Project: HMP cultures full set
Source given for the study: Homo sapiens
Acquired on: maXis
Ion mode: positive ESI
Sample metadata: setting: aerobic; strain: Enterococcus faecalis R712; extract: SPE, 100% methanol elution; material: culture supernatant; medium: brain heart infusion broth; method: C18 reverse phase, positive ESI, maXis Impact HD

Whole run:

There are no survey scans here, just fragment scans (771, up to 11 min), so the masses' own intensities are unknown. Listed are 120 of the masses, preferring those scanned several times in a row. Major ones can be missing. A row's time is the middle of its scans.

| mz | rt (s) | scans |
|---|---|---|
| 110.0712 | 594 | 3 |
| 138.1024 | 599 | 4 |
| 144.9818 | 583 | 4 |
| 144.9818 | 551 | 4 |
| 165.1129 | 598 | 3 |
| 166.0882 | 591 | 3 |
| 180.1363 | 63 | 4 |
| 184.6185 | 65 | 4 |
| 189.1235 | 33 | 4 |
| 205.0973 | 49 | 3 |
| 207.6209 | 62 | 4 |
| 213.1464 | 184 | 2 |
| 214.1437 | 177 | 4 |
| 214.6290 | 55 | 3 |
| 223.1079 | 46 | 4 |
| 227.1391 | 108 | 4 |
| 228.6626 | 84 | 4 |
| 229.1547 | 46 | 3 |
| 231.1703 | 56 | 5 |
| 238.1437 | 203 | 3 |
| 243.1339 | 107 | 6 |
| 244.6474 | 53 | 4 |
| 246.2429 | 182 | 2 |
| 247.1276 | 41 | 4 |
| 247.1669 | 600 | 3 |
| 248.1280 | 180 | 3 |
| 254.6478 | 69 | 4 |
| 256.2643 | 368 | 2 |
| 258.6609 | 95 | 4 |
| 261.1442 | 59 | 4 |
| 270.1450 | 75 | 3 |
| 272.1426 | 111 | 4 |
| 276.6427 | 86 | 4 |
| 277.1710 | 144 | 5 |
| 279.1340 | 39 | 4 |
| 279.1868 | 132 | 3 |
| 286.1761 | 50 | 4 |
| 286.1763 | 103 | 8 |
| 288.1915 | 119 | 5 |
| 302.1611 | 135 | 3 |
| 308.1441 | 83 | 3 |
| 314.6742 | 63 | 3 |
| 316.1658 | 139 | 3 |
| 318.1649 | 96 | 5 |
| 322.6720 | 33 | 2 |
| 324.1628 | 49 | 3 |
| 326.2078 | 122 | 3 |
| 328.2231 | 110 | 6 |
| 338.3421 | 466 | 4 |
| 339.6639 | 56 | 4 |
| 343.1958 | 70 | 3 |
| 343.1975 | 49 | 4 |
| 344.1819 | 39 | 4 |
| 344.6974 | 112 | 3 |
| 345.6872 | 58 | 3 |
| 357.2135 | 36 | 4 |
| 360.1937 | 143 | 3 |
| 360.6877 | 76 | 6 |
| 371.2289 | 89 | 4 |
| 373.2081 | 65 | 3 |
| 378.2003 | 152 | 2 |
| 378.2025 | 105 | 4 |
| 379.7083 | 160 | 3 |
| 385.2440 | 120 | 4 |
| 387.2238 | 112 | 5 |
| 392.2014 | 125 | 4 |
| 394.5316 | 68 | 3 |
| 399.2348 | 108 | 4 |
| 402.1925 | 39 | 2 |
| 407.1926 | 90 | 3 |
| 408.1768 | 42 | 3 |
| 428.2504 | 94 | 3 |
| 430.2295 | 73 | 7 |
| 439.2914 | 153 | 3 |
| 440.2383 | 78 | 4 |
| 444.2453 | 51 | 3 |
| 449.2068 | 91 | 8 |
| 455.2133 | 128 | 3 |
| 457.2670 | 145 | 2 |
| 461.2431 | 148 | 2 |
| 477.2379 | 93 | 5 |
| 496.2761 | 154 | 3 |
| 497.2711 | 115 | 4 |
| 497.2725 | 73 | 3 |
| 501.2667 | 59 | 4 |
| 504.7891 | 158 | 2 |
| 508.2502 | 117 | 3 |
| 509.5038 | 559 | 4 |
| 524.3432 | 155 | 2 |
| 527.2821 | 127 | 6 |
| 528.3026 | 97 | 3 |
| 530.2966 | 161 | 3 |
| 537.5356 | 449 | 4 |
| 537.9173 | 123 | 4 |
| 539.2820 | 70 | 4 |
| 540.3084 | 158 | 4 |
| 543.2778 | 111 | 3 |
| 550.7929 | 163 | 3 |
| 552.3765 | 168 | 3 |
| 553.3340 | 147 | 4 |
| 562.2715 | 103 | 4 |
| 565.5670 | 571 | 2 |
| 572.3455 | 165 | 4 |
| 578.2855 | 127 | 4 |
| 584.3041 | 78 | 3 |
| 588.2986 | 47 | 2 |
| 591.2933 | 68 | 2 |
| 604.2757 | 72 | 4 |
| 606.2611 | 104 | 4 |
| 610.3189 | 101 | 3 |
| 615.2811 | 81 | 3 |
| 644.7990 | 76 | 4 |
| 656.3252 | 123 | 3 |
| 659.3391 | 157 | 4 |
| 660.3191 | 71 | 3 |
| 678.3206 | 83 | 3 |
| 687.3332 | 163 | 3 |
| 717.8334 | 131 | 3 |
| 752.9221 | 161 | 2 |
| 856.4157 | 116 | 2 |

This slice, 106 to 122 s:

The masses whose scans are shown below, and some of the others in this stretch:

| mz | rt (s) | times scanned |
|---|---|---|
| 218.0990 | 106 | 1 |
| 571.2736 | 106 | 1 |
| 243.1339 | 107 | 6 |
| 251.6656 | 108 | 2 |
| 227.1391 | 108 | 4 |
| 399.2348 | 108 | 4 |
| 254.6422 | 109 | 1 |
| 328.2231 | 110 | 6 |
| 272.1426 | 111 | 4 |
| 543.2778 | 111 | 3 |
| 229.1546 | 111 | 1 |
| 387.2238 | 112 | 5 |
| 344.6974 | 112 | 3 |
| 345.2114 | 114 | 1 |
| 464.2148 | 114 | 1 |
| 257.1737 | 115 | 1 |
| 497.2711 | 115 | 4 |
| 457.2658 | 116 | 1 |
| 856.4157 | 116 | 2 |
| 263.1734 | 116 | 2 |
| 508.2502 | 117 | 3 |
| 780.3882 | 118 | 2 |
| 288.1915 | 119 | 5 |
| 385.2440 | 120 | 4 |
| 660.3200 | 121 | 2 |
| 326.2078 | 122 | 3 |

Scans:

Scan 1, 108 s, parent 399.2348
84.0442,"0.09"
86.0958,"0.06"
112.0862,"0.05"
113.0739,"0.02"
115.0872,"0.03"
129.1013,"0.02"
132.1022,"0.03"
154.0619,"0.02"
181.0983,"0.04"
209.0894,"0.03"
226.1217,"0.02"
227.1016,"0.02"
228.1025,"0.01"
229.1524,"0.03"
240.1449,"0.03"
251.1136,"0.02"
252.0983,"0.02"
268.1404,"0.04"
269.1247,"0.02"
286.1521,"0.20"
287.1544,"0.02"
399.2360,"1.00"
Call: Likely magnesium adduct ion: MgC18H35N2O6+.

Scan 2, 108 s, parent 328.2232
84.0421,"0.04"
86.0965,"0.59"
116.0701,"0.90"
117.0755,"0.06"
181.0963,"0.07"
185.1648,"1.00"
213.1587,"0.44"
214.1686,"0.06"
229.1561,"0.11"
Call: Ion C16H30N3O4+, likely [M+H]+ of C16H29N3O4; structure open. Likely class: Carboxylic acids and derivatives.
Possible structures for C16H29N3O4 [M+H]+ (probability):
Ile-Val-Pro, CCC(C)C(N)C(=O)NC(C(=O)N1CCCC1C(=O)O)C(C)C: 0.10
Val-Ile-Pro, CCC(C)C(NC(=O)C(N)C(C)C)C(=O)N1CCCC1C(=O)O: 0.08
Leu-Val-Pro, CC(C)CC(N)C(=O)NC(C(=O)N1CCCC1C(=O)O)C(C)C: 0.06
Val-Leu-Pro, CC(C)CC(NC(=O)C(N)C(C)C)C(=O)N1CCCC1C(=O)O: 0.04
none of these: 0.72
Peak formulas, by exact mass:
m/z 86.0965 C5H12N+
m/z 116.0701 C5H10NO2+
m/z 181.0963 C9H13N2O2+
m/z 185.1648 C10H21N2O+
m/z 213.1587 C11H21N2O2+
m/z 229.1561 C14H19N3+•

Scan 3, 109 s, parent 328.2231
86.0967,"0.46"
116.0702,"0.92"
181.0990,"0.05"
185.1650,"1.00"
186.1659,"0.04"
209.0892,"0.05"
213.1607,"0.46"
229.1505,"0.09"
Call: Ion C16H30N3O4+, likely [M+H]+ of C16H29N3O4; structure open. Likely class: Carboxylic acids and derivatives.
Possible structures for C16H29N3O4 [M+H]+ (probability):
Ile-Val-Pro, CCC(C)C(N)C(=O)NC(C(=O)N1CCCC1C(=O)O)C(C)C: 0.10
Val-Ile-Pro, CCC(C)C(NC(=O)C(N)C(C)C)C(=O)N1CCCC1C(=O)O: 0.08
Leu-Val-Pro, CC(C)CC(N)C(=O)NC(C(=O)N1CCCC1C(=O)O)C(C)C: 0.06
Val-Leu-Pro, CC(C)CC(NC(=O)C(N)C(C)C)C(=O)N1CCCC1C(=O)O: 0.04
none of these: 0.72
Peak formulas, by exact mass:
m/z 86.0967 C5H12N+
m/z 116.0702 C5H10NO2+
m/z 185.1650 C10H21N2O+
m/z 213.1607 C11H21N2O2+

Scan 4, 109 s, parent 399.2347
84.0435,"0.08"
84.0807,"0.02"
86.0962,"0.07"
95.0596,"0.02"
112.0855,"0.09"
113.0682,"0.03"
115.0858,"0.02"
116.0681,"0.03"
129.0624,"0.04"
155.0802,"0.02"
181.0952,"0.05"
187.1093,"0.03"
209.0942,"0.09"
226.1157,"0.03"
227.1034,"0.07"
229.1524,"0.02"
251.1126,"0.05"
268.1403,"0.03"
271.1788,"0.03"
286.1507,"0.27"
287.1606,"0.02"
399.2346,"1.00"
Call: Ion C17H31N6O5+, likely [M+H]+ of C17H30N6O5; structure open.
Peak formulas, by exact mass:
m/z 84.0435 C4H6NO+
m/z 84.0807 C5H10N+
m/z 86.0962 C5H12N+
m/z 95.0596 C5H7N2+
m/z 112.0855 C5H10N3+
m/z 115.0858 C5H11N2O+
m/z 155.0802 C7H11N2O2+
m/z 187.1093 C11H13N3+•
m/z 226.1157 C5H16N5O5+
m/z 227.1034 C10H15N2O4+
m/z 251.1126 C11H15N4O3+
m/z 268.1403 C11H18N5O3+
m/z 286.1507 C11H20N5O4+
m/z 399.2346 C17H31N6O5+ (precursor)

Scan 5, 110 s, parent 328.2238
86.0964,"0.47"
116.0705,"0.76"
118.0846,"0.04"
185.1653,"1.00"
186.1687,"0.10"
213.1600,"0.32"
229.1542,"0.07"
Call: Ion C16H30N3O4+, likely [M+H]+ of C16H29N3O4; structure open.
Possible structures for C16H29N3O4 [M+H]+ (probability):
Val-Leu-Pro, CC(C)CC(NC(=O)C(N)C(C)C)C(=O)N1CCCC1C(=O)O: 0.29
Val-Ile-Pro, CCC(C)C(NC(=O)C(N)C(C)C)C(=O)N1CCCC1C(=O)O: 0.14
Ile-Val-Pro, CCC(C)C(N)C(=O)NC(C(=O)N1CCCC1C(=O)O)C(C)C: 0.06
Leu-Val-Pro, CC(C)CC(N)C(=O)NC(C(=O)N1CCCC1C(=O)O)C(C)C: 0.05
none of these: 0.46
Peak formulas, by exact mass:
m/z 86.0964 C5H12N+
m/z 116.0705 C5H10NO2+
m/z 185.1653 C10H21N2O+
m/z 213.1600 C11H21N2O2+
m/z 229.1542 C11H21N2O3+

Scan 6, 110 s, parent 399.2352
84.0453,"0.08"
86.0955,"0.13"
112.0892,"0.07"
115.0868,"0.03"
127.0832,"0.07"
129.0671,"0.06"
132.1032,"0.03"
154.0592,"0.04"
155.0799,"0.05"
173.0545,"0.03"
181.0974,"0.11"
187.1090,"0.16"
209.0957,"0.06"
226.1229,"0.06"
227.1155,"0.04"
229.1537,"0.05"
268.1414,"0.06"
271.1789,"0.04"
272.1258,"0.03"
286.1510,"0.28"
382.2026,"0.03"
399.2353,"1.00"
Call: Ion C17H31N6O5+, likely [M+H]+ of C17H30N6O5; structure open. This scan alone may not settle the call.
Peak formulas, by exact mass:
m/z 84.0453 C4H6NO+
m/z 86.0955 C5H12N+
m/z 115.0868 C5H11N2O+
m/z 173.0545 C6H9N2O4+
m/z 181.0974 C9H13N2O2+
m/z 187.1090 C11H13N3+•
m/z 227.1155 C14H15N2O+
m/z 229.1537 C11H21N2O3+
m/z 286.1510 C11H20N5O4+
m/z 399.2353 C17H31N6O5+ (precursor)

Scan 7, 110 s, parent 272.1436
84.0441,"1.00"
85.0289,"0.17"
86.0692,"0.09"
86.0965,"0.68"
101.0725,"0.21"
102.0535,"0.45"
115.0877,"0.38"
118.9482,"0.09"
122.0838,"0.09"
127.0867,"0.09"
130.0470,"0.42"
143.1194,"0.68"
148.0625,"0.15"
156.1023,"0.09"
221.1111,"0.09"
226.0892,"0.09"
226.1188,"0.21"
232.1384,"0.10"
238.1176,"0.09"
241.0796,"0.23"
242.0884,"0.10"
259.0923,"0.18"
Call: Small ions: 156.1023 C8H14NO2+, 102.0535 C4H8NO2+, 86.0965 C5H12N+, 85.0289 C4H5O2+, 84.0441 C4H6NO+. Often a marker: 86.0965 (leucine or isoleucine immonium), 84.0441 (glutamate or glutamine fragment); isomers are possible.

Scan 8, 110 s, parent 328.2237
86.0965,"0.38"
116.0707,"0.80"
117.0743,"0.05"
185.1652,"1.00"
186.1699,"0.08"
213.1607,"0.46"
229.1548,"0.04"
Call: Ion C16H30N3O4+, likely [M+H]+ of C16H29N3O4; structure open.
Possible structures for C16H29N3O4 [M+H]+ (probability):
Val-Leu-Pro, CC(C)CC(NC(=O)C(N)C(C)C)C(=O)N1CCCC1C(=O)O: 0.29
Val-Ile-Pro, CCC(C)C(NC(=O)C(N)C(C)C)C(=O)N1CCCC1C(=O)O: 0.14
Ile-Val-Pro, CCC(C)C(N)C(=O)NC(C(=O)N1CCCC1C(=O)O)C(C)C: 0.06
Leu-Val-Pro, CC(C)CC(N)C(=O)NC(C(=O)N1CCCC1C(=O)O)C(C)C: 0.05
none of these: 0.46
Peak formulas, by exact mass:
m/z 86.0965 C5H12N+
m/z 116.0707 C5H10NO2+
m/z 185.1652 C10H21N2O+
m/z 213.1607 C11H21N2O2+
m/z 229.1548 C11H21N2O3+

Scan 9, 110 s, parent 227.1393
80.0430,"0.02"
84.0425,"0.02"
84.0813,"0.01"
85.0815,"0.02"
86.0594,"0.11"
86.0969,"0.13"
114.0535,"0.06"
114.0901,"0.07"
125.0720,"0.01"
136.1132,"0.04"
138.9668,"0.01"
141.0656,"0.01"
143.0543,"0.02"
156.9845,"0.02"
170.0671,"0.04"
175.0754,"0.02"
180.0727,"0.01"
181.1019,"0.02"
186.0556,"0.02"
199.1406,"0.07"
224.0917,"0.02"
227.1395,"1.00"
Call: Composition C11H19N2O3+; not identified further. Likely class: Carboxylic acids and derivatives. This scan alone may not settle the call.
Possible structures for C11H18N2O3 [M+H]+ (probability):
cyclo(L-Leu-L-4-Hyp), CC(C)CC1NC(=O)C2CC(O)CN2C1=O: 0.10
cyclo(2-Hydroxy-Pro-Leu), CC(C)CC1NC(=O)C2(O)CCCN2C1=O: 0.04
CCC(C)C1NC(=O)C2CC(O)CN2C1=O: 0.04
none of these: 0.82
Peak formulas, by exact mass:
m/z 84.0813 C5H10N+
m/z 86.0594 C4H8NO+
m/z 86.0969 C5H12N+
m/z 114.0535 C5H8NO2+
m/z 114.0901 C6H12NO+
m/z 141.0656 C6H9N2O2+
m/z 170.0671 C7H10N2O3+•

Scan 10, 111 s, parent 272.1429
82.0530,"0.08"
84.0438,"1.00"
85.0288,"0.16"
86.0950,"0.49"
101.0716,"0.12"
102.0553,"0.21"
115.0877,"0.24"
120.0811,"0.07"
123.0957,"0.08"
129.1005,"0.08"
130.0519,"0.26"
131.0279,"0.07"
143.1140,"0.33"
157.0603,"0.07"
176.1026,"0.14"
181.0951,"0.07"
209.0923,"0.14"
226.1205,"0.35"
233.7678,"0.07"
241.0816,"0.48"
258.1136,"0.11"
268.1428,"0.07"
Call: Small ions: 120.0811 C8H10N+, 102.0553 C4H8NO2+, 101.0716 C4H9N2O+, 86.0950 C5H12N+, 85.0288 C4H5O2+, 84.0438 C4H6NO+. Often a marker: 86.0950 (leucine or isoleucine immonium), 84.0438 (glutamate or glutamine fragment); isomers are possible.

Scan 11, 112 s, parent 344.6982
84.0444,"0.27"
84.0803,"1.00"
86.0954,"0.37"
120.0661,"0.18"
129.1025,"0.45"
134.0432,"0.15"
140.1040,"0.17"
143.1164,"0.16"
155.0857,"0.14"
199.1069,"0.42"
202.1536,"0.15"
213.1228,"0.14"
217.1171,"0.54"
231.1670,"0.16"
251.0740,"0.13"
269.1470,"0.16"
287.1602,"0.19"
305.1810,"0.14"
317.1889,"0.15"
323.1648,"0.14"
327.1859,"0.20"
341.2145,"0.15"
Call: Small ions: 86.0954 C5H12N+, 84.0803 C5H10N+, 84.0444 C4H6NO+. Often a marker: 86.0954 (leucine or isoleucine immonium), 84.0803 (lysine or pipecolate immonium), 84.0444 (glutamate or glutamine fragment); isomers are possible.

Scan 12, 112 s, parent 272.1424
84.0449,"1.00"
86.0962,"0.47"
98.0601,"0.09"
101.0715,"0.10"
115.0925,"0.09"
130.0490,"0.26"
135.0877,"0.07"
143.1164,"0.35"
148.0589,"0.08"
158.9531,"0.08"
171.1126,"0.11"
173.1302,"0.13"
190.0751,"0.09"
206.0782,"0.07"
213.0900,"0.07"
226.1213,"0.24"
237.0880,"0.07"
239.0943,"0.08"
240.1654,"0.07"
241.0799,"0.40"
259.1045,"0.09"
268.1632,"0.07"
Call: Small ions: 101.0715 C4H9N2O+, 86.0962 C5H12N+, 84.0449 C4H6NO+. Often a marker: 86.0962 (leucine or isoleucine immonium), 84.0449 (glutamate or glutamine fragment); isomers are possible.

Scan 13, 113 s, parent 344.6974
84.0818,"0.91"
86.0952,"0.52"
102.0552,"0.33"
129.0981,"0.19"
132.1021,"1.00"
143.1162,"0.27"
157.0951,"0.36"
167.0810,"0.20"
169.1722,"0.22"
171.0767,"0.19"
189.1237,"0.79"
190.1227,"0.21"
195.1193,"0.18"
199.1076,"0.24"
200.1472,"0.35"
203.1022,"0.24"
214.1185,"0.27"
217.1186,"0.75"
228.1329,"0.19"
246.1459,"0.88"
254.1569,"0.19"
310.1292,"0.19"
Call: Small ions: 132.1021 C6H14NO2+, 102.0552 C4H8NO2+, 86.0952 C5H12N+. Often a marker: 86.0952 (leucine or isoleucine immonium); isomers are possible.

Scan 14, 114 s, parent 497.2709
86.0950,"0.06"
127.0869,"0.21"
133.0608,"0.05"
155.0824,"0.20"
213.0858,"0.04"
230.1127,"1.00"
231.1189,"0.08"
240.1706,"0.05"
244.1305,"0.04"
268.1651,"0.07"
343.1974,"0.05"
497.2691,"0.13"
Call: Tentatively CCC(C)C(NC(=O)C1CCCN1C(=O)CN)C(=O)N1CCCC1C(=O)NC(CC(N)=O)C(=O)O or a related isomer (C22H36N6O7, [M+H]+).
Peak formulas, by exact mass:
m/z 86.0950 C5H12N+
m/z 127.0869 C6H11N2O+
m/z 133.0608 C4H9N2O3+
m/z 213.0858 C9H13N2O4+
m/z 230.1127 C9H16N3O4+
m/z 240.1706 C12H22N3O2+
m/z 268.1651 C13H22N3O3+
m/z 343.1974 C15H27N4O5+
m/z 497.2691 C22H37N6O7+ (precursor)

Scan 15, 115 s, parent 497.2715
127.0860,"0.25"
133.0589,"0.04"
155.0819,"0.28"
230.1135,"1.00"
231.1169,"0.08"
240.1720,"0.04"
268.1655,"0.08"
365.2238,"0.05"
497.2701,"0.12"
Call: Tentatively CCC(C)C(NC(=O)C1CCCN1C(=O)CN)C(=O)N1CCCC1C(=O)NC(CC(N)=O)C(=O)O or a related isomer (C22H36N6O7, [M+H]+). Likely class: Polypeptides.
Peak formulas, by exact mass:
m/z 127.0860 C6H11N2O+
m/z 155.0819 C7H11N2O2+
m/z 230.1135 C9H16N3O4+
m/z 268.1655 C13H22N3O3+
m/z 497.2701 C22H37N6O7+ (precursor)

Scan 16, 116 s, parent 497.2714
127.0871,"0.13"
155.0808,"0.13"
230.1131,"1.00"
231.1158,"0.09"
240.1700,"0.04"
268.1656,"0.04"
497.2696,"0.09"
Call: Tentatively CCC(C)C(NC(=O)C1CCCN1C(=O)CN)C(=O)N1CCCC1C(=O)NC(CC(N)=O)C(=O)O or a related isomer (C22H36N6O7, [M+H]+).
Peak formulas, by exact mass:
m/z 127.0871 C6H11N2O+
m/z 155.0808 C7H11N2O2+
m/z 230.1131 C9H16N3O4+
m/z 240.1700 C12H22N3O2+
m/z 268.1656 C13H22N3O3+
m/z 497.2696 C22H37N6O7+ (precursor)

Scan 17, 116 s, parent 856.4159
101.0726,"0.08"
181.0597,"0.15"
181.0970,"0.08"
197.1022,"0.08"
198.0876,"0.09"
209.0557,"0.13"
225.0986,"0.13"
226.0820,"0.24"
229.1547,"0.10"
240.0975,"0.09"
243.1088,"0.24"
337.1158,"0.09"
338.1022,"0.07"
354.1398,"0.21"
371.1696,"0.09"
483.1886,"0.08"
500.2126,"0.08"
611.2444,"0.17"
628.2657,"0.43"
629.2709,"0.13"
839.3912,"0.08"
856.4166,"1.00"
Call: Losses from the precursor: NH3 to 839.3912.

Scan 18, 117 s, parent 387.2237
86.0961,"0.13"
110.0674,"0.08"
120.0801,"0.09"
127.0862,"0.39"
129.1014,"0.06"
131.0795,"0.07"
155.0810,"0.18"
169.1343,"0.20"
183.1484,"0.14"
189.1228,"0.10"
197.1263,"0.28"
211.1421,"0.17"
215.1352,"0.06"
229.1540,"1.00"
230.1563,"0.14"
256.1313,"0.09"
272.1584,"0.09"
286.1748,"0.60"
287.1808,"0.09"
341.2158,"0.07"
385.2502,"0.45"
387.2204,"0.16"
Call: Ion formula probably C17H31N4O6+.
Possible structures for C17H30N4O6 [M+H]+ (probability):
CCC(C)C(NC(=O)C1CCCN1C(=O)CNC(=O)C(N)C(C)O)C(=O)O (in silico): 0.05
CC(C)CC(NC(=O)C1CCCN1C(=O)CNC(=O)C(N)C(C)O)C(=O)O (in silico): 0.05
none of these: 0.90
Peak formulas, by exact mass:
m/z 86.0961 C5H12N+
m/z 120.0801 C8H10N+
m/z 127.0862 C6H11N2O+
m/z 155.0810 C7H11N2O2+
m/z 169.1343 C9H17N2O+
m/z 183.1484 C10H19N2O+
m/z 189.1228 C8H17N2O3+
m/z 211.1421 C11H19N2O2+
m/z 229.1540 C11H21N2O3+
m/z 256.1313 C16H18NO2+
m/z 272.1584 C12H22N3O4+
m/z 286.1748 C13H24N3O4+
m/z 341.2158 C16H29N4O4+
m/z 387.2204 C17H31N4O6+ (precursor)

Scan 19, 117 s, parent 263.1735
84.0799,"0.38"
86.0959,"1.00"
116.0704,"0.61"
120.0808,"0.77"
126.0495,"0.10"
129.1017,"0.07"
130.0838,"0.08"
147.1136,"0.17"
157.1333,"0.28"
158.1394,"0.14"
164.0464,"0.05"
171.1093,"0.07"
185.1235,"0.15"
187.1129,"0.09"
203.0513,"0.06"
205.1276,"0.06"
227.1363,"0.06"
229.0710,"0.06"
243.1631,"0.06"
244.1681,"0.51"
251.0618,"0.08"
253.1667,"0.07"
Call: Ion formula probably C15H23N2O2+. This scan alone may not settle the call.
Peak formulas, by exact mass:
m/z 84.0799 C5H10N+
m/z 86.0959 C5H12N+
m/z 116.0704 C5H10NO2+
m/z 120.0808 C8H10N+
m/z 147.1136 C6H15N2O2+
m/z 157.1333 C8H17N2O+

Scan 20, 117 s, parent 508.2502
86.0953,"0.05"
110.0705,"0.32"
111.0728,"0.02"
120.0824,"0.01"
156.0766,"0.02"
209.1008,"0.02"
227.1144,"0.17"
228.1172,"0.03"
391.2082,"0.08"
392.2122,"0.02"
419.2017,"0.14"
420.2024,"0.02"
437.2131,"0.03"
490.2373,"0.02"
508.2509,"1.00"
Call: Ion C22H34N7O7+, likely [M+H]+ of C22H33N7O7; structure open. Likely class: Polypeptides.
Possible structures for C22H33N7O7 [M+H]+ (probability):
CC(C)CC(NC(=O)CNC(=O)C1CCC(=O)N1)C(=O)NC(Cc1cnc[nH]1)C(=O)NC(C)C(=O)O (in silico): 0.12
CCC(C)C(NC(=O)CNC(=O)C1CCC(=O)N1)C(=O)NC(Cc1cnc[nH]1)C(=O)NC(C)C(=O)O (in silico): 0.07
none of these: 0.81
Peak formulas, by exact mass:
m/z 86.0953 C5H12N+
m/z 110.0705 C5H8N3+
m/z 156.0766 C6H10N3O2+
m/z 209.1008 C8H17O6+
m/z 391.2082 C18H27N6O4+
m/z 419.2017 C19H27N6O5+
m/z 437.2131 C19H29N6O6+
m/z 490.2373 C22H32N7O6+
m/z 508.2509 C22H34N7O7+ (precursor)

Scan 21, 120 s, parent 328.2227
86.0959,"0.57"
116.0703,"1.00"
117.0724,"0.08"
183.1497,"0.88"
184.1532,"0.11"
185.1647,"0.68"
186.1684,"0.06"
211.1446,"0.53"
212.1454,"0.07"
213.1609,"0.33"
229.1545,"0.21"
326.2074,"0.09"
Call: Ion C16H30N3O4+, likely [M+H]+ of C16H29N3O4; structure open. Likely class: Carboxylic acids and derivatives.
Possible structures for C16H29N3O4 [M+H]+ (probability):
Val-Leu-Pro, CC(C)CC(NC(=O)C(N)C(C)C)C(=O)N1CCCC1C(=O)O: 0.29
Val-Ile-Pro, CCC(C)C(NC(=O)C(N)C(C)C)C(=O)N1CCCC1C(=O)O: 0.15
Ile-Val-Pro, CCC(C)C(N)C(=O)NC(C(=O)N1CCCC1C(=O)O)C(C)C: 0.03
Leu-Val-Pro, CC(C)CC(N)C(=O)NC(C(=O)N1CCCC1C(=O)O)C(C)C: 0.03
none of these: 0.50
Peak formulas, by exact mass:
m/z 86.0959 C5H12N+
m/z 116.0703 C5H10NO2+
m/z 183.1497 C10H19N2O+
m/z 185.1647 C10H21N2O+
m/z 211.1446 C11H19N2O2+
m/z 229.1545 C11H21N2O3+

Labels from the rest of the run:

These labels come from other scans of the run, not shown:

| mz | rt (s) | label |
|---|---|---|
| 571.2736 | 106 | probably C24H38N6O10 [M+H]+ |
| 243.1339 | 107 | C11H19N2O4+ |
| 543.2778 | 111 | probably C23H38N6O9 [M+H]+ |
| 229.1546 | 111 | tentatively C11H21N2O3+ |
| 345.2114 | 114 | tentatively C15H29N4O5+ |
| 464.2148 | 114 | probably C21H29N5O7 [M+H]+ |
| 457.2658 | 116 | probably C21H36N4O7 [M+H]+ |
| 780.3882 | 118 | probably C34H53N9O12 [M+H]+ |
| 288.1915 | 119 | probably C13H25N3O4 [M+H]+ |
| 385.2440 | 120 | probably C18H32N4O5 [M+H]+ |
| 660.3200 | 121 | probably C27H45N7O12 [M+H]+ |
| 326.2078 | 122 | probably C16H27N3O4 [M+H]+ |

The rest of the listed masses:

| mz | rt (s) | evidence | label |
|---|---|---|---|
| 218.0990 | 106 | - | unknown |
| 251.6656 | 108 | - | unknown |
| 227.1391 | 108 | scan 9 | probably C11H19N2O3+ |
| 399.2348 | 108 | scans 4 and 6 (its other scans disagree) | probably C17H30N6O5 [M+H]+ |
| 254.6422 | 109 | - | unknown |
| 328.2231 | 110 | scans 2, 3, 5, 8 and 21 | probably C16H29N3O4 [M+H]+ |
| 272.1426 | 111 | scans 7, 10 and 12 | unknown |
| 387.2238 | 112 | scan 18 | tentatively C17H31N4O6+ |
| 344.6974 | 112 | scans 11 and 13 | unknown |
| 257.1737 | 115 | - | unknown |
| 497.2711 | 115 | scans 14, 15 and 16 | tentatively CCC(C)C(NC(=O)C1CCCN1C(=O)CN)C(=O)N1CCCC1C(=O)NC(CC(N)=O)C(=O)O or an isomer, C22H36N6O7 [M+H]+ |
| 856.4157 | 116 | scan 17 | unknown |
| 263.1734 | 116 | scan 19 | tentatively C15H23N2O2+ |
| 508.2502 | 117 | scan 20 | probably C22H33N7O7 [M+H]+ |